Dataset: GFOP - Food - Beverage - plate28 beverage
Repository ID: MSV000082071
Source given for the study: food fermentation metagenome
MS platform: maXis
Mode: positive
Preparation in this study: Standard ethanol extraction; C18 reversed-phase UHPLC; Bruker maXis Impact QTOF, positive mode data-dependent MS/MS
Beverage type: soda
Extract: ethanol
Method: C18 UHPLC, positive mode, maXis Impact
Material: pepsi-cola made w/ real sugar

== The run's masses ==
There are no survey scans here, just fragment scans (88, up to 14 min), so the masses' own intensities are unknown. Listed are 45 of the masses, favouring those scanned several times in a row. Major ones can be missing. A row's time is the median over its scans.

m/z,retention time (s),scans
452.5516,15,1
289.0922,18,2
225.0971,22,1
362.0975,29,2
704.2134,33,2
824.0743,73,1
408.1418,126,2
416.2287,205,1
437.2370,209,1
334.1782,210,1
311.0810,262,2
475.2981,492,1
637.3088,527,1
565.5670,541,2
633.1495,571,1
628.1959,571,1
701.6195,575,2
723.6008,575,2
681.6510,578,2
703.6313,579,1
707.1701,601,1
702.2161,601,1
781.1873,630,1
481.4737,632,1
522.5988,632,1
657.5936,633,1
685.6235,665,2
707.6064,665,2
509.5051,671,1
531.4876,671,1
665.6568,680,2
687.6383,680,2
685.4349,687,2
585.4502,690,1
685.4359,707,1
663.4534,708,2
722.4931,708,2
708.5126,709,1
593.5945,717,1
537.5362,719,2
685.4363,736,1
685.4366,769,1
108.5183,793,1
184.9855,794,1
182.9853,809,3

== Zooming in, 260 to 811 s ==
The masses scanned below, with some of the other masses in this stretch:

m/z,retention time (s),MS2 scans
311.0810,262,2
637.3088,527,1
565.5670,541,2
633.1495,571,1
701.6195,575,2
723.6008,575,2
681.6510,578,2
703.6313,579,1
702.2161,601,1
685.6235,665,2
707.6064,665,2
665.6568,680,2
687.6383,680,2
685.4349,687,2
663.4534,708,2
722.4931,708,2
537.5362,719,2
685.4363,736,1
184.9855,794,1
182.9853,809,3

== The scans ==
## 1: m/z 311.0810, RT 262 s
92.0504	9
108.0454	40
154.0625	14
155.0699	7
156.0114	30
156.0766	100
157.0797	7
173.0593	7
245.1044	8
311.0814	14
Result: Likely Sulfadimethoxine, COc1cc(NS(=O)(=O)c2ccc(N)cc2)nc(OC)n1 (C12H14N4O4S, [M+H]+). Class: Benzene and substituted derivatives.
Possible structures for C12H14N4O4S [M+H]+ (probability):
  Sulfadimethoxine, COc1cc(NS(=O)(=O)c2ccc(N)cc2)nc(OC)n1, p=0.79
  sulphamoprine, COc1cc(OC)nc(NS(=O)(=O)c2ccc(N)cc2)n1, p=0.09
  Sulfadoxine, COc1ncnc(NS(=O)(=O)c2ccc(N)cc2)c1OC, p=0.05
  not listed, p=0.07
Fragment ions:
  m/z 92.0504 C6H6N+
  m/z 108.0454 C6H6NO+
  m/z 155.0699 C8H11O3+ loss of C4H4N4OS
  m/z 156.0114 C6H6NO2S+ loss of C6H9N3O2
  m/z 156.0766 C6H10N3O2+ loss of C6H5NO2S
  m/z 245.1044 C12H13N4O2+ loss of H2O2S
  m/z 311.0814 precursor

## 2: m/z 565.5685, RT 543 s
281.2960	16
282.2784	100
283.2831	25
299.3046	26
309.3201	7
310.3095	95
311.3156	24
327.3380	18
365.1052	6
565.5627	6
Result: Tentatively N-[2-(hexadecanoylamino)ethyl]octadecanamide, CCCCCCCCCCCCCCCCCC(=O)NCCNC(=O)CCCCCCCCCCCCCCC or a related isomer (C36H72N2O2, [M+H]+). Class: Fatty Acyls.
Fragment ions:
  m/z 281.2960 C18H37N2+
  m/z 282.2784 C18H36NO+
  m/z 299.3046 C18H39N2O+
  m/z 310.3095 C20H40NO+
  m/z 327.3380 C20H43N2O+
  m/z 565.5627 precursor

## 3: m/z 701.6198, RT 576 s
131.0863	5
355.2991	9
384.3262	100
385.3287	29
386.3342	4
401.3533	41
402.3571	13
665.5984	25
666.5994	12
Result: Tentative composition C44H81N2O4+. Class: Fatty Acyls.
Possible structures for C44H80N2O4 [M+H]+ (probability):
  CCCCCCC(O)CCCCCCCCCCC(=O)NCc1cccc(CNC(=O)CCCCCCCCCCC(O)CCCCCC)c1, p=0.28
  CCCCCCC(O)CCCCCCCCCCC(=O)NCc1ccc(CNC(=O)CCCCCCCCCCC(O)CCCCCC)cc1, p=0.17
  CCCCCCCC(O)CCCCCCCCCC(=O)NCc1cccc(CNC(=O)CCCCCCCCCC(O)CCCCCCC)c1, p=0.03
  not listed, p=0.52
Fragment ions:
  m/z 131.0863 C10H11+
  m/z 355.2991 C25H39O+
  m/z 384.3262 C26H42NO+
  m/z 401.3533 C26H45N2O+
  m/z 665.5984 C44H77N2O2+ loss of 2 H2O

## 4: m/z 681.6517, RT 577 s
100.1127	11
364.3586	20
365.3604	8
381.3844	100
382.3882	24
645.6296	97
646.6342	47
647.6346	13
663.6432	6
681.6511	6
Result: Tentatively CCCCCCC(O)CCCCCCCCCCC(=O)NCCCCCCNC(=O)CCCCCCCCCCC(O)CCCCCC or a related isomer (C42H84N2O4, [M+H]+). Class: Fatty Acyls.
Fragment ions:
  m/z 100.1127 C6H14N+
  m/z 364.3586 C24H46NO+
  m/z 381.3844 C24H49N2O+
  m/z 645.6296 C42H81N2O2+ loss of 2 H2O
  m/z 663.6432 C42H83N2O3+ loss of H2O
  m/z 681.6511 precursor

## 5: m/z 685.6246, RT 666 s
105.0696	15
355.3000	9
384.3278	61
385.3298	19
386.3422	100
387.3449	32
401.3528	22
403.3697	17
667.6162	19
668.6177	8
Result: Tentative composition C44H81N2O3+.
Possible structures for C44H80N2O3 [M+H]+ (probability):
  CCCCCCCCCCCCCCCCCC(=O)NCc1cccc(CNC(=O)CCCCCCCCCCC(O)CCCCCC)c1, p=0.26
  not listed, p=0.74
Fragment ions:
  m/z 105.0696 C8H9+
  m/z 355.3000 C25H39O+
  m/z 384.3278 C26H42NO+
  m/z 386.3422 C26H44NO+
  m/z 401.3528 C26H45N2O+
  m/z 403.3697 C26H47N2O+
  m/z 667.6162 C44H79N2O2+ loss of H2O

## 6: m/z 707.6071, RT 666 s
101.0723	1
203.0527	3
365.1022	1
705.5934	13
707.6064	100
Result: Tentative composition C44H84ClN2S+. A better scan would help confirm this.

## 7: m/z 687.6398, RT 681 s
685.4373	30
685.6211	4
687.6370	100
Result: The ion is C42H84N2NaO3+. This ion alone may not settle the call.

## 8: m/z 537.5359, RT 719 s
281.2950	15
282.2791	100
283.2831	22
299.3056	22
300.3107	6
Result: Tentatively N-[2-(hexadecanoylamino)ethyl]hexadecanamide, CCCCCCCCCCCCCCCC(=O)NCCNC(=O)CCCCCCCCCCCCCCC or a related isomer (C34H68N2O2, [M+H]+). Class: Fatty Acyls.
Fragment ions:
  m/z 281.2950 C18H37N2+
  m/z 282.2791 C18H36NO+
  m/z 299.3056 C18H39N2O+

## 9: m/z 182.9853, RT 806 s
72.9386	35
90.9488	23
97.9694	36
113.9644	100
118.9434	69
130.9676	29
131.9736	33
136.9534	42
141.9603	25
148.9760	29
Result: Likely inorganic or metal-containing ion.

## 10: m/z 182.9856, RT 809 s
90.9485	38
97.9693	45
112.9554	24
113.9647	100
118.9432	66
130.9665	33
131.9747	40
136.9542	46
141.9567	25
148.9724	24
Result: Likely inorganic or metal-containing ion.

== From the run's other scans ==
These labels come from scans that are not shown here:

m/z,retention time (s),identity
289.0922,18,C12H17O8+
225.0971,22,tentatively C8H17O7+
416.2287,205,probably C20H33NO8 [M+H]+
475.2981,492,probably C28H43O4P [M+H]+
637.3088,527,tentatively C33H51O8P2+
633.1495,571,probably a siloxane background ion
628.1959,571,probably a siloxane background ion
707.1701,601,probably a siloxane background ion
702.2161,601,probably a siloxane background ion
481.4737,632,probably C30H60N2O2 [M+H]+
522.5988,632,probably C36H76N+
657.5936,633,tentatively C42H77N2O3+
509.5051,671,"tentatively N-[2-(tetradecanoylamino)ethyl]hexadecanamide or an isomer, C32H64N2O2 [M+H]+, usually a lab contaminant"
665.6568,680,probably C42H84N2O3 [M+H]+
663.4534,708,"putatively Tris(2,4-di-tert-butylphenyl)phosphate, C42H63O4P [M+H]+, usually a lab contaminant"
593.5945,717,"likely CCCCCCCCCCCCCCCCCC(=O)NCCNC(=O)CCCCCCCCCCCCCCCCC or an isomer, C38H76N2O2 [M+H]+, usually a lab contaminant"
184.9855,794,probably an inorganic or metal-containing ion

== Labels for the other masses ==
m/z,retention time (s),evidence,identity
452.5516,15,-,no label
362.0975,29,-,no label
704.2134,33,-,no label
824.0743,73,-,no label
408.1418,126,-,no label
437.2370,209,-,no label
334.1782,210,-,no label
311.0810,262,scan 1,"likely Sulfadimethoxine, C12H14N4O4S [M+H]+, often an added standard"
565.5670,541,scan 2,"tentatively N-[2-(hexadecanoylamino)ethyl]octadecanamide or an isomer, C36H72N2O2 [M+H]+, usually a lab contaminant"
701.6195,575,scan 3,tentatively C44H81N2O4+
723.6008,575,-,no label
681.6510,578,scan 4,"tentatively CCCCCCC(O)CCCCCCCCCCC(=O)NCCCCCCNC(=O)CCCCCCCCCCC(O)CCCCCC or an isomer, C42H84N2O4 [M+H]+, usually a lab contaminant"
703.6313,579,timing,"probably [M+Na]+ of the molecule that gives 681.6510 (C42H84N2O4), usually a lab contaminant"
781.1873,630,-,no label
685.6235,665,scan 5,tentatively C44H81N2O3+
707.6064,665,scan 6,tentatively C44H84ClN2S+
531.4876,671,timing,"probably [M+Na]+ of the molecule that gives 509.5051 (C32H64N2O2), usually a lab contaminant"
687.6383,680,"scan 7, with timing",probably [M+Na]+ of the molecule that gives 665.6568 (C42H84N2O3)
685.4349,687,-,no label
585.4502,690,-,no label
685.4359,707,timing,"probably [M+Na]+ of the molecule that gives 663.4534 (putatively Tris(2,4-di-tert-butylphenyl)phosphate), usually a lab contaminant"
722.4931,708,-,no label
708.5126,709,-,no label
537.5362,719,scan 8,"tentatively N-[2-(hexadecanoylamino)ethyl]hexadecanamide or an isomer, C34H68N2O2 [M+H]+, usually a lab contaminant"
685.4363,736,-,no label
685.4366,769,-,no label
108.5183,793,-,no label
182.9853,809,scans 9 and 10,probably an inorganic or metal-containing ion

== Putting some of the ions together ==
- At 578 s, 2 masses probably come from one molecule, tentatively CCCCCCC(O)CCCCCCCCCCC(=O)NCCCCCCNC(=O)CCCCCCCCCCC(O)CCCCCC or an isomer (C42H84N2O4), usually a lab contaminant: 681.6510 [M+H]+ and 703.6313 [M+Na]+.
- At 671 s, 2 masses probably come from one molecule, tentatively N-[2-(tetradecanoylamino)ethyl]hexadecanamide or an isomer (C32H64N2O2), usually a lab contaminant: 509.5051 [M+H]+ and 531.4876 [M+Na]+.
- At 680 s, 2 masses probably come from one molecule, C42H84N2O3: 665.6568 [M+H]+ and 687.6383 [M+Na]+.
- At 708 s, 2 masses probably come from one molecule, putatively Tris(2,4-di-tert-butylphenyl)phosphate (C42H63O4P), usually a lab contaminant: 663.4534 [M+H]+ and 685.4359 [M+Na]+.